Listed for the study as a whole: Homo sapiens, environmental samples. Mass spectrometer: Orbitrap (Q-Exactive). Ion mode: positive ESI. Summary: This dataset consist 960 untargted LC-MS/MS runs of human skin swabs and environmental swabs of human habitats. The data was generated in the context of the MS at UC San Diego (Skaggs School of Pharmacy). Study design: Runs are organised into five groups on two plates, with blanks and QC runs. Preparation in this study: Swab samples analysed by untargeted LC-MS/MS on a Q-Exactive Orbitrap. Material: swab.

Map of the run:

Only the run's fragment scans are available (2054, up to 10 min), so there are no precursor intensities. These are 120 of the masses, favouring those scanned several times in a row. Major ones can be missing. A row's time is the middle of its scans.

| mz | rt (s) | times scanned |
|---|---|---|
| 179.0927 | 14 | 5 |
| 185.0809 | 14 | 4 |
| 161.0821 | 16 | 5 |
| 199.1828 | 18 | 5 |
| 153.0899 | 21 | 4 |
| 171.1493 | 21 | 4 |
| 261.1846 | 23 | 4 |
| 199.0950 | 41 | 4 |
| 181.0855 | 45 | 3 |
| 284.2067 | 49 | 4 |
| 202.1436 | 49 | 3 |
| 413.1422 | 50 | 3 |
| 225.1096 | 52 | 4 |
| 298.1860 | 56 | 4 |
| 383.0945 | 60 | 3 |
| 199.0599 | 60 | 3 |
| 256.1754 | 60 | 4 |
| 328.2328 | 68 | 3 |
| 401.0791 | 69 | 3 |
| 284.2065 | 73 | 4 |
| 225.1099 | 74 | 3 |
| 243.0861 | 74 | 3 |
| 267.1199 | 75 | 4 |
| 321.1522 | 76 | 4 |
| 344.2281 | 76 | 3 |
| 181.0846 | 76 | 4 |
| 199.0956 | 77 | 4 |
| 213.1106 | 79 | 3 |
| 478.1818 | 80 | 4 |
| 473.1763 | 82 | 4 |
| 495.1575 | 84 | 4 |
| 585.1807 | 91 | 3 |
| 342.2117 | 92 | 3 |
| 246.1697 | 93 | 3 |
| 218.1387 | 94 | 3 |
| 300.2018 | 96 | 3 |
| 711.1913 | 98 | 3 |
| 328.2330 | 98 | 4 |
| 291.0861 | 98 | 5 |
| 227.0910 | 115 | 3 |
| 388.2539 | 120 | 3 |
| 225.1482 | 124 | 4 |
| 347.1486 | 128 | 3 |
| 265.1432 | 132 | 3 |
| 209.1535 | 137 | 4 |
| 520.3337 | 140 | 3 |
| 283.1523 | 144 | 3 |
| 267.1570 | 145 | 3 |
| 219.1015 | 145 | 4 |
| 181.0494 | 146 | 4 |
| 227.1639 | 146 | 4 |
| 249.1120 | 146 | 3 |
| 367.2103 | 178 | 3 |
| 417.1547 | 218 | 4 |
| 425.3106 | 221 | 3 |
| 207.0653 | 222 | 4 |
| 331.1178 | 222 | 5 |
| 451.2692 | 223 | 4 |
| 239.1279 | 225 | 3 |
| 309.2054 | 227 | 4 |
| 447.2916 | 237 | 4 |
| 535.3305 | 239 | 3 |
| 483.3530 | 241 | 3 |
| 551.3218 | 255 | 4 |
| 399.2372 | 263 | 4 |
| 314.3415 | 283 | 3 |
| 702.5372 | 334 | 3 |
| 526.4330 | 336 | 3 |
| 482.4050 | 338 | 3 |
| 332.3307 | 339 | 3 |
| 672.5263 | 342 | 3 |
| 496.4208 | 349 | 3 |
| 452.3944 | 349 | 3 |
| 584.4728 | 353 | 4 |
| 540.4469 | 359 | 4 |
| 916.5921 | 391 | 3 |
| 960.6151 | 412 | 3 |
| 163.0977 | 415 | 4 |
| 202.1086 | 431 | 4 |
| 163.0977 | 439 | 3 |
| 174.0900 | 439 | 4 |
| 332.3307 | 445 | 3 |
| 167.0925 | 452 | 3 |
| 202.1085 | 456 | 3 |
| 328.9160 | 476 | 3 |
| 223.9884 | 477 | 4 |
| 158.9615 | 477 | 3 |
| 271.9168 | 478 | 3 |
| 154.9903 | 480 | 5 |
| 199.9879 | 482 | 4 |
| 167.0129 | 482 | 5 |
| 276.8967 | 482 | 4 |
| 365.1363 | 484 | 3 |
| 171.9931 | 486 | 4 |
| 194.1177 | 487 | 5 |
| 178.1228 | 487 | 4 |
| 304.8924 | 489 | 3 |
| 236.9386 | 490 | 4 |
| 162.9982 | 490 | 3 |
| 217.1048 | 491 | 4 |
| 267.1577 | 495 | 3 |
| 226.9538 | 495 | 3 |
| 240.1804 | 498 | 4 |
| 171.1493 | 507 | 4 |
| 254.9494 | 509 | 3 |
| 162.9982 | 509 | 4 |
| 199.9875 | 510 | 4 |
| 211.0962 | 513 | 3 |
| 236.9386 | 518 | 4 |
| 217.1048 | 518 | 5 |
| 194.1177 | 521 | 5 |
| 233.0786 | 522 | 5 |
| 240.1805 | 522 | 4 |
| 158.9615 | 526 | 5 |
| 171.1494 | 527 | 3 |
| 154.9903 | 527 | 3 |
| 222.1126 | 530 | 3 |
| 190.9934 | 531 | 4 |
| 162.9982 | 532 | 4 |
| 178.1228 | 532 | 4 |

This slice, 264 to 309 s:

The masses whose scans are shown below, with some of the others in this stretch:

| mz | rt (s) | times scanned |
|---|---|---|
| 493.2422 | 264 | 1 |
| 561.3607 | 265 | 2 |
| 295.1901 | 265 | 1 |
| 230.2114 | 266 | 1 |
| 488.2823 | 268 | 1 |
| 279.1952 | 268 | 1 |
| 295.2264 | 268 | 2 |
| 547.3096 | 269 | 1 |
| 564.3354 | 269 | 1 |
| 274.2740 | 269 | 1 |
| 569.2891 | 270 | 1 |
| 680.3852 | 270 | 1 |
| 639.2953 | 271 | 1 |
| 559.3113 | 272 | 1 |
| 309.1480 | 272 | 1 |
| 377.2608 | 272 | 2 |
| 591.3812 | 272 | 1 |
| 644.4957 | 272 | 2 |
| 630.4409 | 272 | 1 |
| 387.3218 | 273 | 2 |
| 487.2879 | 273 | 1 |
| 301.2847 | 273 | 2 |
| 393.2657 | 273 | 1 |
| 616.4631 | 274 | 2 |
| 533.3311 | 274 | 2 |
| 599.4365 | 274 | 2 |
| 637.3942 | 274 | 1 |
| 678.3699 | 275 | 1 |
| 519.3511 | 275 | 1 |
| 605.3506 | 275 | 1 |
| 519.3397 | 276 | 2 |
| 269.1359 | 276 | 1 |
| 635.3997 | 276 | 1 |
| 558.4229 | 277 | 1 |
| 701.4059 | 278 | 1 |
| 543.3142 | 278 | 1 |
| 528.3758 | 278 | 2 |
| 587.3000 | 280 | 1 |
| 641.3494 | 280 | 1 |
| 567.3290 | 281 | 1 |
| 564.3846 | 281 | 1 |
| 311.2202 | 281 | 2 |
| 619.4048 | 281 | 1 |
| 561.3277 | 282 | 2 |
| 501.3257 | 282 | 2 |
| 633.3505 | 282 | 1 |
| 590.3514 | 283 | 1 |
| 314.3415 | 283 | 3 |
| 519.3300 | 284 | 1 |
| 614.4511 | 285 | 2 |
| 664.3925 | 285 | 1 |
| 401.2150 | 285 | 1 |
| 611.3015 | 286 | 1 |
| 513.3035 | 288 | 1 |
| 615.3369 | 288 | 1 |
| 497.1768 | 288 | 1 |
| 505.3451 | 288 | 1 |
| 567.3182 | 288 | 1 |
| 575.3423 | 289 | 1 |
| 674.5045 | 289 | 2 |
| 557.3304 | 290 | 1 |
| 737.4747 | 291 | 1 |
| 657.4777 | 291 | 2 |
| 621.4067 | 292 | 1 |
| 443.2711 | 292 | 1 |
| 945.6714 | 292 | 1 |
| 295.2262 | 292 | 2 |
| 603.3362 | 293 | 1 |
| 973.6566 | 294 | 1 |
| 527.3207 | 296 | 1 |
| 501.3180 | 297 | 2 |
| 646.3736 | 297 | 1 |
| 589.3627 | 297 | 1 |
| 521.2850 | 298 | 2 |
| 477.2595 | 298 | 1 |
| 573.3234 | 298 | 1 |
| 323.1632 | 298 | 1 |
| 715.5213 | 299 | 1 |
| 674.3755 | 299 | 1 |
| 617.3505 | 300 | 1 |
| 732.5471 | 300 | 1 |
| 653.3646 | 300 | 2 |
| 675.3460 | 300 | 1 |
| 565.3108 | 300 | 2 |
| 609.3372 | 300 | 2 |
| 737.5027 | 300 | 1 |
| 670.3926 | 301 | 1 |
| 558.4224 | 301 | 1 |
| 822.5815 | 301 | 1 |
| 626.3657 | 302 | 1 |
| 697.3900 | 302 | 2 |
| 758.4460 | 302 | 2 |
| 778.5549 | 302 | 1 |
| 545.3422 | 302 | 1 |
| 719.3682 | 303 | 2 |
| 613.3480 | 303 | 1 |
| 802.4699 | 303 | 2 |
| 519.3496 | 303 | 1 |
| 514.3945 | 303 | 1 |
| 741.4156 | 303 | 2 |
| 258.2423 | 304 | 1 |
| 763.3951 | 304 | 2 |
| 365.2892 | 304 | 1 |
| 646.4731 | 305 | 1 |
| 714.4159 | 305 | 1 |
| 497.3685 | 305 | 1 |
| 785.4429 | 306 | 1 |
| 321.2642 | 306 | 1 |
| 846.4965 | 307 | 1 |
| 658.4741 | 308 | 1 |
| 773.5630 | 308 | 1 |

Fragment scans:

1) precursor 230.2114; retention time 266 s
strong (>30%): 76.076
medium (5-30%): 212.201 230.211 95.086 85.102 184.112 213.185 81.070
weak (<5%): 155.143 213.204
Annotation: [M+H]+ of C13H27NO2; best candidate, uncertain: N-(2-hydroxypropyl)decanamide, CCCCCCCCCC(=O)NCC(C)O. Class: Fatty Acyls.
Peak formulas, by exact mass:
m/z 76.076 C3H10NO+
m/z 81.070 C6H9+
m/z 85.102 C6H13+
m/z 95.086 C7H11+
m/z 155.143 C10H19O+ (loss of C3H9NO)
m/z 212.201 C13H26NO+ (loss of H2O)
m/z 213.185 C13H25O2+ (loss of NH3)
m/z 230.211 C13H28NO2+ precursor
Ranked candidates for C13H27NO2 [M+H]+:
N-(2-hydroxypropyl)decanamide, CCCCCCCCCC(=O)NCC(C)O 52%
none of these 48%

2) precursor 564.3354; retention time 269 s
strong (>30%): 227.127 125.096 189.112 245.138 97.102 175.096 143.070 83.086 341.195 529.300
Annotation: Ion formula probably C27H50NO11+.
Peak formulas, by exact mass:
m/z 83.086 C6H11+
m/z 97.102 C7H13+
m/z 125.096 C8H13O+
m/z 143.070 C7H11O3+
m/z 175.096 C8H15O4+
m/z 189.112 C9H17O4+
m/z 227.127 C12H19O4+
m/z 245.138 C12H21O5+
m/z 341.195 C18H29O6+
m/z 529.300 C27H45O10+ (loss of H2O + NH3)

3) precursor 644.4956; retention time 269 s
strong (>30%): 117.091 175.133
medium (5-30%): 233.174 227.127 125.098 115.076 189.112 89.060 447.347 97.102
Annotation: By mass alone: 117.091 C6H13O2+, 115.076 C6H11O2+, 97.102 C7H13+, 89.060 C4H9O2+.

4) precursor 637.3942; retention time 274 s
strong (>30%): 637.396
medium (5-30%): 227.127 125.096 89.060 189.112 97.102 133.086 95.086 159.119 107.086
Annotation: By mass alone: 125.096 C8H13O+, 107.086 C8H11+, 97.102 C7H13+, 95.086 C7H11+, 89.060 C4H9O2+. Often a marker: 89.060 (polyethylene glycol unit); isomers are possible.

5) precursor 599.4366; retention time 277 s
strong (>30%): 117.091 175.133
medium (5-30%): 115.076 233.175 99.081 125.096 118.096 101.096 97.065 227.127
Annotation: [M+H]+ of C30H62O11: PPG (10), CC(O)COC(C)COC(C)COC(C)COC(C)COC(C)COC(C)COC(C)COC(C)COC(C)CO, or an isomer much like it. Class: Organooxygen compounds.
Peak formulas, by exact mass:
m/z 97.065 C6H9O+
m/z 99.081 C6H11O+
m/z 101.096 C6H13O+
m/z 115.076 C6H11O2+
m/z 117.091 C6H13O2+
m/z 125.096 C8H13O+
m/z 175.133 C9H19O3+
m/z 227.127 C12H19O4+
m/z 233.175 C12H25O4+
Ranked candidates for C30H62O11 [M+H]+:
PPG (10), CC(O)COC(C)COC(C)COC(C)COC(C)COC(C)COC(C)COC(C)COC(C)COC(C)CO 49%
CC(O)COC(C)COC(C)COC(C)COC(C)COCC(C)OCC(C)OCC(C)OCC(C)OCC(C)O 9%
none of these 42%

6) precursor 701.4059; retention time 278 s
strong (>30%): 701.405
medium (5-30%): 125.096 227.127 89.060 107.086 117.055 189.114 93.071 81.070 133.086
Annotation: By mass alone: 125.096 C8H13O+, 117.055 C5H9O3+, 107.086 C8H11+, 89.060 C4H9O2+, 81.070 C6H9+. Often a marker: 89.060 (polyethylene glycol unit); isomers are possible.

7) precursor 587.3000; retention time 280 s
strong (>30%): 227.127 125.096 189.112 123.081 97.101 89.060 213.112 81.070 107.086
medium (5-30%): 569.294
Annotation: By mass alone: 125.096 C8H13O+, 123.081 C8H11O+, 107.086 C8H11+, 97.101 C7H13+, 89.060 C4H9O2+, 81.070 C6H9+. Often a marker: 89.060 (polyethylene glycol unit); isomers are possible.

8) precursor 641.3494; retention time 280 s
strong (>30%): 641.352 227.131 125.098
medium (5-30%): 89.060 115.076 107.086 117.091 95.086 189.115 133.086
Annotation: Ion formula probably C31H54NaO12+. This ion alone may not settle the call.
Peak formulas, by exact mass:
m/z 89.060 C4H9O2+
m/z 95.086 C7H11+
m/z 107.086 C8H11+
m/z 115.076 C6H11O2+
m/z 117.091 C6H13O2+
m/z 641.352 C31H54NaO12+ precursor

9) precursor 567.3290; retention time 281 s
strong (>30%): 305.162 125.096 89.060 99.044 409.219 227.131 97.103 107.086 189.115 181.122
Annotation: By mass alone: 125.096 C8H13O+, 107.086 C8H11+, 99.044 C5H7O2+, 89.060 C4H9O2+. Often a marker: 89.060 (polyethylene glycol unit); isomers are possible.

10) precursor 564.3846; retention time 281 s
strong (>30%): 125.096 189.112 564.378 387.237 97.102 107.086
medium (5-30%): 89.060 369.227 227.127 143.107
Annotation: By mass alone: 143.107 C8H15O2+, 125.096 C8H13O+, 107.086 C8H11+, 97.102 C7H13+, 89.060 C4H9O2+. Often a marker: 89.060 (polyethylene glycol unit); isomers are possible.

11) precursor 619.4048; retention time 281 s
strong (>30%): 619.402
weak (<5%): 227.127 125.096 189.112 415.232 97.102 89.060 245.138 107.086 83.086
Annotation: Ion C30H60NaO11+, likely [M+Na]+ of C30H60O11; structure open. Class: Organooxygen compounds. This ion alone may not settle the call.
Peak formulas, by exact mass:
m/z 83.086 C6H11+
m/z 89.060 C4H9O2+
m/z 97.102 C7H13+
m/z 107.086 C8H11+
m/z 125.096 C8H13O+
m/z 189.112 C9H17O4+
m/z 227.127 C12H19O4+
m/z 245.138 C12H21O5+
m/z 415.232 C19H36NaO8+
m/z 619.402 C30H60NaO11+ precursor

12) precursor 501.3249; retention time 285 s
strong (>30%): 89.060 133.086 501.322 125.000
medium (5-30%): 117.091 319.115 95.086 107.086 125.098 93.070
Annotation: By mass alone: 117.091 C6H13O2+, 107.086 C8H11+, 95.086 C7H11+, 93.070 C7H9+, 89.060 C4H9O2+. Often a marker: 89.060 (polyethylene glycol unit); isomers are possible.

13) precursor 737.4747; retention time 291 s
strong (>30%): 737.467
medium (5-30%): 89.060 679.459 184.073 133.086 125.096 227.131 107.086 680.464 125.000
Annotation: By mass alone: 125.096 C8H13O+, 107.086 C8H11+, 89.060 C4H9O2+. Often a marker: 89.060 (polyethylene glycol unit); isomers are possible.

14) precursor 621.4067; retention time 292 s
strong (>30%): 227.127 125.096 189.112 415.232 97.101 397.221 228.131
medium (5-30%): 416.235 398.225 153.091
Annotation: By mass alone: 125.096 C8H13O+, 97.101 C7H13+.

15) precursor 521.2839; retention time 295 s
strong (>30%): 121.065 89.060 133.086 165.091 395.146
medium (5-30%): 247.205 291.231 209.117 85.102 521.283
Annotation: By mass alone: 121.065 C8H9O+, 89.060 C4H9O2+, 85.102 C6H13+. Often a marker: 89.060 (polyethylene glycol unit); isomers are possible.

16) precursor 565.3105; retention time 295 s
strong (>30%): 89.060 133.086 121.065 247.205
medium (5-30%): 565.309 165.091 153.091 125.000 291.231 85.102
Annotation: Ion C27H50O10P+, likely [M+H]+ of C27H49O10P; structure open.
Peak formulas, by exact mass:
m/z 85.102 C6H13+
m/z 89.060 C4H9O2+
m/z 121.065 C8H9O+
m/z 125.000 C2H6O4P+
m/z 153.091 C9H13O2+
m/z 165.091 C10H13O2+
m/z 247.205 C17H27O+
m/z 291.231 C19H31O2+
m/z 565.309 C27H50O10P+ precursor
Ranked candidates for C27H49O10P [M+H]+:
CCCCCCCCCc1ccc(OCCOCCOCCOCCOCCOCCOP(=O)(O)O)cc1 37%
CCCCCCCCCc1ccccc1OCCOCCOCCOCCOCCOCCOP(=O)(O)O 12%
CC(C)CC(C)CC(C)c1ccccc1OCCOCCOCCOCCOCCOCCOP(=O)(O)O 4%
none of these 47%

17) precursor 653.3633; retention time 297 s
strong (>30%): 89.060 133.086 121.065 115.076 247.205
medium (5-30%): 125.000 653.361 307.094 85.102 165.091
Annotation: Ion formula probably C31H58O12P+. A better scan would help confirm this.
Peak formulas, by exact mass:
m/z 85.102 C6H13+
m/z 89.060 C4H9O2+
m/z 115.076 C6H11O2+
m/z 121.065 C8H9O+
m/z 125.000 C2H6O4P+
m/z 165.091 C10H13O2+
m/z 247.205 C17H27O+
m/z 307.094 C12H20O7P+
m/z 653.361 C31H58O12P+ precursor
Ranked candidates for C31H57O12P [M+H]+:
CCCCCCCCCc1ccc(OCCOCCOCCOCCOCCOCCOCCOCCOP(=O)(O)O)cc1 22%
CCCCCCCCCc1ccccc1OCCOCCOCCOCCOCCOCCOCCOCCOP(=O)(O)O 6%
none of these 72%

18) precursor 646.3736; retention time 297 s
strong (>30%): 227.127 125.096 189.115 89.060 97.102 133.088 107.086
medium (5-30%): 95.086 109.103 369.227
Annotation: By mass alone: 125.096 C8H13O+, 107.086 C8H11+, 97.102 C7H13+, 95.086 C7H11+, 89.060 C4H9O2+. Often a marker: 89.060 (polyethylene glycol unit); isomers are possible.

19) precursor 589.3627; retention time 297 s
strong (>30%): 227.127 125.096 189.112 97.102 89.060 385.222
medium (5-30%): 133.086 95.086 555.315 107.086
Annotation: By mass alone: 125.096 C8H13O+, 107.086 C8H11+, 97.102 C7H13+, 95.086 C7H11+, 89.060 C4H9O2+. Often a marker: 89.060 (polyethylene glycol unit); isomers are possible.

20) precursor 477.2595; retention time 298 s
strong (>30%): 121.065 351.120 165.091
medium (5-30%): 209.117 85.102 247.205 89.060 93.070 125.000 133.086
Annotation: Formula candidates: C25H37N2O7+, score 0.44; C23H42O8P+, score 0.23. By mass alone: 121.065 C8H9O+, 93.070 C7H9+, 89.060 C4H9O2+, 85.102 C6H13+. Often a marker: 89.060 (polyethylene glycol unit); isomers are possible.

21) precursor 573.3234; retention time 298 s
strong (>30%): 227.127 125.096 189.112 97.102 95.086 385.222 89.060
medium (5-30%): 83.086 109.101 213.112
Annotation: Formula candidates: C27H50NaO11+, score 0.55. If right, neutral C27H50O11, [M+Na]+. Assuming C27H50NaO11+: fragment formulas: 227.127 C12H19O4+, 213.112 C11H17O4+, 189.112 C9H17O4+, 125.096 C8H13O+, 109.101 C8H13+, 97.102 C7H13+, 95.086 C7H11+, 89.060 C4H9O2+, 83.086 C6H11+.

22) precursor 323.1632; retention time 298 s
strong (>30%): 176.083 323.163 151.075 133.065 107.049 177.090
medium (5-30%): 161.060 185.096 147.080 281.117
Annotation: Formula candidates: C21H23O3+, score 0.82. Assuming C21H23O3+: assigned ions: 281.117 C18H17O3+, 185.096 C13H13O+, 177.090 C11H13O2+, 161.060 C10H9O2+, 151.075 C9H11O2+, 147.080 C10H11O+, 133.065 C9H9O+, 107.049 C7H7O+. Losses from the precursor: C3H6 to 281.117.

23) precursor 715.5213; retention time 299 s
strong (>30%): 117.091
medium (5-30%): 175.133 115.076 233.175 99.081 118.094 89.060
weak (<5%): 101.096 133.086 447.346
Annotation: [M+H]+ of C36H74O13; best candidate, uncertain: PPG (12), CC(O)COC(C)COC(C)COC(C)COC(C)COC(C)COC(C)COC(C)COC(C)COC(C)COC(C)COC(C)CO. Class: Organooxygen compounds.
Peak formulas, by exact mass:
m/z 89.060 C4H9O2+
m/z 99.081 C6H11O+
m/z 101.096 C6H13O+
m/z 115.076 C6H11O2+
m/z 117.091 C6H13O2+
m/z 175.133 C9H19O3+
m/z 233.175 C12H25O4+
Ranked candidates for C36H74O13 [M+H]+:
PPG (12), CC(O)COC(C)COC(C)COC(C)COC(C)COC(C)COC(C)COC(C)COC(C)COC(C)COC(C)COC(C)CO 68%
none of these 32%

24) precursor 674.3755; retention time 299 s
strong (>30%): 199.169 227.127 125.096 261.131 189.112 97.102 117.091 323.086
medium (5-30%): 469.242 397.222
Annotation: Ion formula probably C33H56NO13+. This ion alone may not settle the call.
Peak formulas, by exact mass:
m/z 97.102 C7H13+
m/z 117.091 C6H13O2+
m/z 125.096 C8H13O+
m/z 189.112 C9H17O4+
m/z 199.169 C12H23O2+
m/z 227.127 C12H19O4+
m/z 397.222 C21H33O7+
m/z 469.242 C24H37O9+

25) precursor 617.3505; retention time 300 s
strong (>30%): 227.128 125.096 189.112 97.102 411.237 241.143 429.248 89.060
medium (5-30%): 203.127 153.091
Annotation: Ion formula probably C31H53O12+.
Peak formulas, by exact mass:
m/z 89.060 C4H9O2+
m/z 97.102 C7H13+
m/z 125.096 C8H13O+
m/z 153.091 C9H13O2+
m/z 189.112 C9H17O4+
m/z 203.127 C10H19O4+
m/z 227.128 C12H19O4+
m/z 241.143 C13H21O4+
m/z 411.237 C22H35O7+
m/z 429.248 C22H37O8+

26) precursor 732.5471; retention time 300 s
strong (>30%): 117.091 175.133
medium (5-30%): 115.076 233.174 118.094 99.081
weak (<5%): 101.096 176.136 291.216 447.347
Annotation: Elutes with scan 23, and the two masses fit one molecule, C36H74O13, as [M+H]+ there and [M+NH4]+ here. [M+NH4]+ of C36H74O13; best candidate, uncertain: PPG (12), CC(O)COC(C)COC(C)COC(C)COC(C)COC(C)COC(C)COC(C)COC(C)COC(C)COC(C)COC(C)CO. Class: Organooxygen compounds.
Peak formulas, by exact mass:
m/z 99.081 C6H11O+
m/z 101.096 C6H13O+
m/z 115.076 C6H11O2+
m/z 117.091 C6H13O2+
m/z 175.133 C9H19O3+
m/z 233.174 C12H25O4+
Ranked candidates for C36H74O13 [M+NH4]+:
PPG (12), CC(O)COC(C)COC(C)COC(C)COC(C)COC(C)COC(C)COC(C)COC(C)COC(C)COC(C)COC(C)CO 69%
OCCCOCCCOCCCOCCCOCCCOCCCOCCCOCCCOCCCOCCCOCCCOCCCO 5%
none of these 26%

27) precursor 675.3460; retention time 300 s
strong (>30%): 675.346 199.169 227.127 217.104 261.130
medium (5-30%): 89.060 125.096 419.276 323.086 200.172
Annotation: Ion formula probably C31H57NaO12P+. This ion alone may not settle the call.
Peak formulas, by exact mass:
m/z 89.060 C4H9O2+
m/z 125.096 C8H13O+
m/z 199.169 C12H23O2+
m/z 217.104 C8H18NaO5+
m/z 227.127 C12H19O4+
m/z 261.130 C10H22NaO6+
m/z 419.276 C23H40NaO5+
m/z 675.346 C31H57NaO12P+ precursor

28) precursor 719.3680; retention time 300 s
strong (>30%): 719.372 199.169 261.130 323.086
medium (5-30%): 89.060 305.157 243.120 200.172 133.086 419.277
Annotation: By mass alone: 89.060 C4H9O2+. Often a marker: 89.060 (polyethylene glycol unit); isomers are possible.

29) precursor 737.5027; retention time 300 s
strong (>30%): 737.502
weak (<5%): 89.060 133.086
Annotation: Elutes with scan 23, and together they fit one molecule, C36H74O13, as [M+H]+ there and [M+Na]+ here. [M+Na]+ of C36H74O13; best candidate, uncertain: PPG (12), CC(O)COC(C)COC(C)COC(C)COC(C)COC(C)COC(C)COC(C)COC(C)COC(C)COC(C)COC(C)CO. Class: Organooxygen compounds. This ion alone may not settle the call.
Peak formulas, by exact mass:
m/z 89.060 C4H9O2+
m/z 737.502 C36H74NaO13+ precursor

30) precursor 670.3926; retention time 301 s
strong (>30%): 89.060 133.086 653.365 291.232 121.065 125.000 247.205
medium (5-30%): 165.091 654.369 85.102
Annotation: Ion formula probably C31H61NO12P+.
Peak formulas, by exact mass:
m/z 85.102 C6H13+
m/z 89.060 C4H9O2+
m/z 121.065 C8H9O+
m/z 125.000 C2H6O4P+
m/z 165.091 C10H13O2+
m/z 247.205 C17H27O+
m/z 291.232 C19H31O2+
m/z 653.365 C31H58O12P+ (loss of NH3)
Ranked candidates for C31H57O12P [M+NH4]+:
CCCCCCCCCc1ccc(OCCOCCOCCOCCOCCOCCOCCOCCOP(=O)(O)O)cc1 47%
none of these 53%

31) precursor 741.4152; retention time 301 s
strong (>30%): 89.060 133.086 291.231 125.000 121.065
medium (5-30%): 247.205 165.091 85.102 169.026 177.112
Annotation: Ion C35H66O14P+, likely [M+H]+ of C35H65O14P; structure open.
Peak formulas, by exact mass:
m/z 85.102 C6H13+
m/z 89.060 C4H9O2+
m/z 121.065 C8H9O+
m/z 125.000 C2H6O4P+
m/z 165.091 C10H13O2+
m/z 169.026 C4H10O5P+
m/z 177.112 C8H17O4+
m/z 247.205 C17H27O+
m/z 291.231 C19H31O2+
Ranked candidates for C35H65O14P [M+H]+:
CCCCCCCCCc1ccc(OCCOCCOCCOCCOCCOCCOCCOCCOCCOCCOP(=O)(O)O)cc1 47%
CCCCCCCCCc1ccccc1OCCOCCOCCOCCOCCOCCOCCOCCOCCOCCOP(=O)(O)O 5%
none of these 48%

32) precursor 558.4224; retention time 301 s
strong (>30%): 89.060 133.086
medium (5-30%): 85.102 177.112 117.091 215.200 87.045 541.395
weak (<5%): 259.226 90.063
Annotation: [M+NH4]+ of C27H56O10; best candidate, uncertain: CCCCCCCCCOCCOCCOCCOCCOCCOCCOCCOCCOCCO. Class: Organooxygen compounds.
Peak formulas, by exact mass:
m/z 85.102 C6H13+
m/z 87.045 C4H7O2+
m/z 89.060 C4H9O2+
m/z 117.091 C6H13O2+
m/z 177.112 C8H17O4+
m/z 215.200 C13H27O2+
m/z 259.226 C15H31O3+
m/z 541.395 C27H57O10+ (loss of NH3)
Ranked candidates for C27H56O10 [M+NH4]+:
CCCCCCCCCOCCOCCOCCOCCOCCOCCOCCOCCOCCO 69%
none of these 31%

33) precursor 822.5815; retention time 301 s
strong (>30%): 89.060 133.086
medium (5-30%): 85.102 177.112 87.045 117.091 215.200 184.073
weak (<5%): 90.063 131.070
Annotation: [M+NH4]+ of C39H80O16; a weak lead is CCCCCCCCCOCCOCCOCCOCCOCCOCCOCCOCCOCCOCCOCCOCCOCCOCCOCCO or something close to it. Class: Organooxygen compounds.
Peak formulas, by exact mass:
m/z 85.102 C6H13+
m/z 87.045 C4H7O2+
m/z 89.060 C4H9O2+
m/z 117.091 C6H13O2+
m/z 131.070 C6H11O3+
m/z 177.112 C8H17O4+
m/z 215.200 C13H27O2+
Ranked candidates for C39H80O16 [M+NH4]+:
CCCCCCCCCOCCOCCOCCOCCOCCOCCOCCOCCOCCOCCOCCOCCOCCOCCOCCO 34%
CCCCCCC(C)COCCOCCOCCOCCOCCOCCOCCOCCOCCOCCOCCOCCOCCOCCOCCO (in silico) 3%
none of these 63%

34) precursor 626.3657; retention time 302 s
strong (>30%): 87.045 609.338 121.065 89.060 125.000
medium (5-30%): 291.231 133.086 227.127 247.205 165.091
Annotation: Formula candidates: C29H57NO11P+, score 0.21; C34H53NNaO8+, score 0.14. Losses from the precursor: NH3 to 609.338. By mass alone: 121.065 C8H9O+, 89.060 C4H9O2+, 87.045 C4H7O2+. Often a marker: 89.060 (polyethylene glycol unit); isomers are possible.

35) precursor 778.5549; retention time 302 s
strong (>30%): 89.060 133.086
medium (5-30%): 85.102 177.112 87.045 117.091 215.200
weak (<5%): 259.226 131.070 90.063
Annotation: Ion C37H80NO15+, likely [M+NH4]+ of C37H76O15; structure open. A better scan would help confirm this.
Peak formulas, by exact mass:
m/z 85.102 C6H13+
m/z 87.045 C4H7O2+
m/z 89.060 C4H9O2+
m/z 117.091 C6H13O2+
m/z 131.070 C6H11O3+
m/z 177.112 C8H17O4+
m/z 215.200 C13H27O2+
m/z 259.226 C15H31O3+
Ranked candidates for C37H76O15 [M+NH4]+:
CCCCCCCCCOCCOCCOCCOCCOCCOCCOCCOCCOCCOCCOCCOCCOCCOCCO 27%
none of these 73%

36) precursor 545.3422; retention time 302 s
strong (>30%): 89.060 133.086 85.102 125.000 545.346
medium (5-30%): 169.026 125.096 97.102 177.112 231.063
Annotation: Ion C30H50NaO7+, likely [M+Na]+ of C30H50O7; structure open. A better scan would help confirm this.
Peak formulas, by exact mass:
m/z 85.102 C6H13+
m/z 97.102 C7H13+
m/z 125.096 C8H13O+
m/z 169.026 C9H6NaO2+
m/z 231.063 C11H12NaO4+
m/z 545.346 C30H50NaO7+ precursor

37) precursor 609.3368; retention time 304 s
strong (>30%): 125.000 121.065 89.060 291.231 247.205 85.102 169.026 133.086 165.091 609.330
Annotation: By mass alone: 121.065 C8H9O+, 89.060 C4H9O2+, 85.102 C6H13+. Often a marker: 89.060 (polyethylene glycol unit); isomers are possible.

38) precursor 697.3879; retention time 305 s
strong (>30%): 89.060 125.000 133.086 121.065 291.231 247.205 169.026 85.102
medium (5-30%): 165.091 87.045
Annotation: By mass alone: 121.065 C8H9O+, 89.060 C4H9O2+, 87.045 C4H7O2+, 85.102 C6H13+. Often a marker: 89.060 (polyethylene glycol unit); isomers are possible.

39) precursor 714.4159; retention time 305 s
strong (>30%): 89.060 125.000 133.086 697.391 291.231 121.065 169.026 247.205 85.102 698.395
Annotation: Ion formula probably C33H65NO13P+.
Peak formulas, by exact mass:
m/z 85.102 C6H13+
m/z 89.060 C4H9O2+
m/z 121.065 C8H9O+
m/z 125.000 C2H6O4P+
m/z 169.026 C4H10O5P+
m/z 247.205 C17H27O+
m/z 291.231 C19H31O2+
m/z 697.391 C33H62O13P+ (loss of NH3)
Ranked candidates for C33H61O13P [M+NH4]+:
CCCCCCCCCc1ccc(OCCOCCOCCOCCOCCOCCOCCOCCOCCOP(=O)(O)O)cc1 30%
CCCCCCCCCc1ccccc1OCCOCCOCCOCCOCCOCCOCCOCCOCCOP(=O)(O)O 7%
none of these 63%

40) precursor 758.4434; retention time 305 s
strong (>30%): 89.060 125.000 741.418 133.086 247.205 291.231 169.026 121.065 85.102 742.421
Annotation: [M+NH4]+ of C35H65O14P; a weak lead is CCCCCCCCCc1ccc(OCCOCCOCCOCCOCCOCCOCCOCCOCCOCCOP(=O)(O)O)cc1 or something close to it.
Peak formulas, by exact mass:
m/z 85.102 C6H13+
m/z 89.060 C4H9O2+
m/z 121.065 C8H9O+
m/z 125.000 C2H6O4P+
m/z 169.026 C4H10O5P+
m/z 247.205 C17H27O+
m/z 291.231 C19H31O2+
m/z 741.418 C35H66O14P+ (loss of NH3)
Ranked candidates for C35H65O14P [M+NH4]+:
CCCCCCCCCc1ccc(OCCOCCOCCOCCOCCOCCOCCOCCOCCOCCOP(=O)(O)O)cc1 34%
CCCCCCCCCc1ccccc1OCCOCCOCCOCCOCCOCCOCCOCCOCCOCCOP(=O)(O)O 15%
none of these 51%

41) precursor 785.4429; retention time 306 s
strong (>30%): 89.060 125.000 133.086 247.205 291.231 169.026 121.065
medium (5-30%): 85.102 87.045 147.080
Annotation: By mass alone: 121.065 C8H9O+, 89.060 C4H9O2+, 87.045 C4H7O2+, 85.102 C6H13+. Often a marker: 89.060 (polyethylene glycol unit); isomers are possible.

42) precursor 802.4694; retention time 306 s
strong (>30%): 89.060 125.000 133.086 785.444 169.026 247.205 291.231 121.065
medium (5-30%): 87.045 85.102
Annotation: Losses from the precursor: NH3 to 785.444. By mass alone: 121.065 C8H9O+, 89.060 C4H9O2+, 87.045 C4H7O2+, 85.102 C6H13+. Often a marker: 89.060 (polyethylene glycol unit); isomers are possible.

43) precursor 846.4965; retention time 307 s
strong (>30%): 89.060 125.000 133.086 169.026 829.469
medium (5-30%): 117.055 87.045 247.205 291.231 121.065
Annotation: Ion C39H77NO16P+, likely [M+NH4]+ of C39H73O16P; structure open.
Peak formulas, by exact mass:
m/z 87.045 C4H7O2+
m/z 89.060 C4H9O2+
m/z 117.055 C5H9O3+
m/z 121.065 C8H9O+
m/z 125.000 C2H6O4P+
m/z 169.026 C4H10O5P+
m/z 247.205 C17H27O+
m/z 291.231 C19H31O2+
m/z 829.469 C39H74O16P+ (loss of NH3)
Ranked candidates for C39H73O16P [M+NH4]+:
CCCCCCCCCc1ccc(OCCOCCOCCOCCOCCOCCOCCOCCOCCOCCOCCOCCOP(=O)(O)O)cc1 (in silico) 17%
none of these 83%

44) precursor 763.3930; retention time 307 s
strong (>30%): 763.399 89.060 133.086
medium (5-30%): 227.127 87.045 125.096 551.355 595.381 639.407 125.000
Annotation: Comes out with scan 31, and together they fit one molecule, C35H65O14P, as [M+H]+ there and [M+Na]+ here. From this scan alone: By mass alone: 125.096 C8H13O+, 89.060 C4H9O2+, 87.045 C4H7O2+. Often a marker: 89.060 (polyethylene glycol unit); isomers are possible.

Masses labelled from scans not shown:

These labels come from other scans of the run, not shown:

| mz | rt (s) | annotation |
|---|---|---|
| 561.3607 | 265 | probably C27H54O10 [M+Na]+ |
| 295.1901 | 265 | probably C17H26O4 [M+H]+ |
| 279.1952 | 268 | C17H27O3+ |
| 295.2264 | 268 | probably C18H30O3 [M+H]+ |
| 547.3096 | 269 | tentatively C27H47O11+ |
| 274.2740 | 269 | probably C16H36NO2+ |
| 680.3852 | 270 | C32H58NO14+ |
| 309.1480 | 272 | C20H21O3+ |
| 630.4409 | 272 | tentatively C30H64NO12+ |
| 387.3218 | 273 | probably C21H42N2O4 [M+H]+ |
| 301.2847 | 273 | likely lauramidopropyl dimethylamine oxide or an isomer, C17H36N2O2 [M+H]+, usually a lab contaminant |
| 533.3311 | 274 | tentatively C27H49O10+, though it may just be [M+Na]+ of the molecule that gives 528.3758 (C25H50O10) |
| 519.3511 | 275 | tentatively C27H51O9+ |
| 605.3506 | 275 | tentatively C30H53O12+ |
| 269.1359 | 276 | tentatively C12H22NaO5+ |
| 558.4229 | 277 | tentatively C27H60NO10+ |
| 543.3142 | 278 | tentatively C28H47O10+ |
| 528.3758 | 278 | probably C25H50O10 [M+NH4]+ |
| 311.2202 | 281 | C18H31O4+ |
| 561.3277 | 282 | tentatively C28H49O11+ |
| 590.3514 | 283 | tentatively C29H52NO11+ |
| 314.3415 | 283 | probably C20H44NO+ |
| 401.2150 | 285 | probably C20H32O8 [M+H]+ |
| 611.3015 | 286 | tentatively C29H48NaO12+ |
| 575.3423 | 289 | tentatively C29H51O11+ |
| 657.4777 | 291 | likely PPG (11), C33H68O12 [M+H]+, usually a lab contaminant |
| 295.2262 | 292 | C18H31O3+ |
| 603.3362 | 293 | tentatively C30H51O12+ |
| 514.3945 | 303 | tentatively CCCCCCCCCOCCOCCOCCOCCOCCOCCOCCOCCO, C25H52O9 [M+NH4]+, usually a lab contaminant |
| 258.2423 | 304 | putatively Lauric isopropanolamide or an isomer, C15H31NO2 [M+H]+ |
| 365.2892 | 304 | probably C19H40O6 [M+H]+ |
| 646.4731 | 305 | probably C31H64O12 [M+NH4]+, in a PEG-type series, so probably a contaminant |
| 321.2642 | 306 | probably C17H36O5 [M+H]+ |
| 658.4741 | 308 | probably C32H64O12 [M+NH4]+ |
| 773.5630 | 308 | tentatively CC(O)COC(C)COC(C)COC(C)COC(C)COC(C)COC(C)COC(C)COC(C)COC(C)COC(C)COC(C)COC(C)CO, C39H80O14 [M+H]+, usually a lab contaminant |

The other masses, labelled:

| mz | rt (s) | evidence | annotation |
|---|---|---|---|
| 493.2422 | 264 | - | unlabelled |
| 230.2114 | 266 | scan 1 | tentatively N-(2-hydroxypropyl)decanamide, C13H27NO2 [M+H]+ |
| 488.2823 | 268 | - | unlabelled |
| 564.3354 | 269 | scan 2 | tentatively C27H50NO11+ |
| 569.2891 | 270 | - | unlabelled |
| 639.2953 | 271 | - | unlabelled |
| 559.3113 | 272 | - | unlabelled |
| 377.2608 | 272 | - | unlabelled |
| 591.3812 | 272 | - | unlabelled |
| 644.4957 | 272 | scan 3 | unlabelled |
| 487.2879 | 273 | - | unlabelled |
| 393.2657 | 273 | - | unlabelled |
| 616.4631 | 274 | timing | probably [M+NH4]+ of the molecule that gives 599.4365 (PPG (10) or an isomer), usually a lab contaminant |
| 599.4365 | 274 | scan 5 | PPG (10) or an isomer, C30H62O11 [M+H]+, usually a lab contaminant |
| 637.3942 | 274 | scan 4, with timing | probably [M+K]+ of the molecule that gives 599.4365 (PPG (10) or an isomer), usually a lab contaminant |
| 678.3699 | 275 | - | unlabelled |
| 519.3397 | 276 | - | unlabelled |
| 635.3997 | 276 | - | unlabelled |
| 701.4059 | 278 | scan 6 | unlabelled |
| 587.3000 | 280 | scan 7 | unlabelled |
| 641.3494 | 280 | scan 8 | tentatively C31H54NaO12+ |
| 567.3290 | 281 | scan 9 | unlabelled |
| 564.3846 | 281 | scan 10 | unlabelled |
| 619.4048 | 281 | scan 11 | probably C30H60O11 [M+Na]+ |
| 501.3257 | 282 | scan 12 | unlabelled |
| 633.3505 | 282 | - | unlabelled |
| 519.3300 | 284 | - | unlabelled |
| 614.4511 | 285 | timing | probably [M+NH4]+ of the molecule that gives 619.4048 (C30H60O11) |
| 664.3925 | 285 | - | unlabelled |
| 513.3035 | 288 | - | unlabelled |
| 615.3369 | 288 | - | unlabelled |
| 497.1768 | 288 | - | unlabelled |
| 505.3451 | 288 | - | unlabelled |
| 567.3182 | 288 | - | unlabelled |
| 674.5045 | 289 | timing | probably [M+NH4]+ of the molecule that gives 657.4777 (likely PPG (11)), usually a lab contaminant |
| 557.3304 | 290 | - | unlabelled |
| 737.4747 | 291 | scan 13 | unlabelled |
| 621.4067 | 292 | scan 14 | unlabelled |
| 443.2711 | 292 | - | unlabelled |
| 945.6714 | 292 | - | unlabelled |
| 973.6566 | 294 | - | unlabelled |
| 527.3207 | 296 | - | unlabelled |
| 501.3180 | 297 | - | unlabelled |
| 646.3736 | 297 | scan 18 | unlabelled |
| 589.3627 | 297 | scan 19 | unlabelled |
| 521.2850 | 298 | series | probably a PEG-type polymer or detergent, one of a series with steps of C2H4O |
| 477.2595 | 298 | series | probably a PEG-type polymer or detergent, one of a series with steps of C2H4O |
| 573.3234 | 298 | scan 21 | unlabelled |
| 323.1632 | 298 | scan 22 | unlabelled |
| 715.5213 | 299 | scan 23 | tentatively PPG (12), C36H74O13 [M+H]+, usually a lab contaminant |
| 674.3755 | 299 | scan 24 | tentatively C33H56NO13+ |
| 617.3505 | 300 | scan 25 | tentatively C31H53O12+ |
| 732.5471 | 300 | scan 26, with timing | probably [M+NH4]+ of the molecule that gives 715.5213 (tentatively PPG (12)), usually a lab contaminant |
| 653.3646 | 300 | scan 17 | tentatively C31H58O12P+, in a PEG-type series, so probably a contaminant |
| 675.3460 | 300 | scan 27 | tentatively C31H57NaO12P+ |
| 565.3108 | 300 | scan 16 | probably C27H49O10P [M+H]+, in a PEG-type series, so probably a contaminant |
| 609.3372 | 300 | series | probably a PEG-type polymer or detergent, one of a series with steps of C2H4O |
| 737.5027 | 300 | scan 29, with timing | probably [M+Na]+ of the molecule that gives 715.5213 (tentatively PPG (12)), usually a lab contaminant |
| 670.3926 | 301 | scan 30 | tentatively C31H61NO12P+ |
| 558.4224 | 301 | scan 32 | tentatively CCCCCCCCCOCCOCCOCCOCCOCCOCCOCCOCCOCCO, C27H56O10 [M+NH4]+, usually a lab contaminant |
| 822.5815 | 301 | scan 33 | tentatively CCCCCCCCCOCCOCCOCCOCCOCCOCCOCCOCCOCCOCCOCCOCCOCCOCCOCCO or an isomer, C39H80O16 [M+NH4]+, usually a lab contaminant |
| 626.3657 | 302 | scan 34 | unlabelled |
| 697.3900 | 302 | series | probably a PEG-type polymer or detergent, one of a series with steps of C2H4O |
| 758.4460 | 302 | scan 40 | tentatively CCCCCCCCCc1ccc(OCCOCCOCCOCCOCCOCCOCCOCCOCCOCCOP(=O)(O)O)cc1 or an isomer, C35H65O14P [M+NH4]+, usually a lab contaminant |
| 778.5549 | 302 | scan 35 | probably C37H76O15 [M+NH4]+ |
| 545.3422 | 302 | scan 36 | probably C30H50O7 [M+Na]+ |
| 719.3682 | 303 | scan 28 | unlabelled |
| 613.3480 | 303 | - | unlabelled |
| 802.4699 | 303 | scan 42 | unlabelled |
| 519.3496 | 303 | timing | probably [M+Na]+ of the molecule that gives 514.3945 (tentatively CCCCCCCCCOCCOCCOCCOCCOCCOCCOCCOCCO), usually a lab contaminant |
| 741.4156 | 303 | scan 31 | probably C35H65O14P [M+H]+, in a PEG-type series, so probably a contaminant |
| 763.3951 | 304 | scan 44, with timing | probably [M+Na]+ of the molecule that gives 741.4156 (C35H65O14P), in a PEG-type series, so probably a contaminant |
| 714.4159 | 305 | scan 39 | tentatively C33H65NO13P+ |
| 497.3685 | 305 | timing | probably [M+H]+ of the molecule that gives 514.3945 (tentatively CCCCCCCCCOCCOCCOCCOCCOCCOCCOCCOCCO), usually a lab contaminant |
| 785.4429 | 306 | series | probably a PEG-type polymer or detergent, one of a series with steps of C2H4O |
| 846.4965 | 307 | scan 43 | probably C39H73O16P [M+NH4]+ |

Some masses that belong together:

- At 274 s, 3 masses probably come from one molecule, PPG (10) or an isomer (C30H62O11), usually a lab contaminant: 599.4365 [M+H]+, 616.4631 [M+NH4]+ and 637.3942 [M+K]+.
- At 281 s, 2 masses probably come from one molecule, C30H60O11: 619.4048 [M+Na]+ and 614.4511 [M+NH4]+.
- At 291 s, 2 masses probably come from one molecule, likely PPG (11) (C33H68O12), usually a lab contaminant: 657.4777 [M+H]+ and 674.5045 [M+NH4]+.
- At 299 s, 3 masses probably come from one molecule, tentatively PPG (12) (C36H74O13), usually a lab contaminant: 715.5213 [M+H]+, 737.5027 [M+Na]+ and 732.5471 [M+NH4]+.
- At 303 s, 3 masses probably come from one molecule, tentatively CCCCCCCCCOCCOCCOCCOCCOCCOCCOCCOCCO (C25H52O9), usually a lab contaminant: 514.3945 [M+NH4]+, 497.3685 [M+H]+ and 519.3496 [M+Na]+.
- At 303 s, 2 masses probably come from one molecule, C35H65O14P, in a PEG-type series, so probably a contaminant: 741.4156 [M+H]+ and 763.3951 [M+Na]+.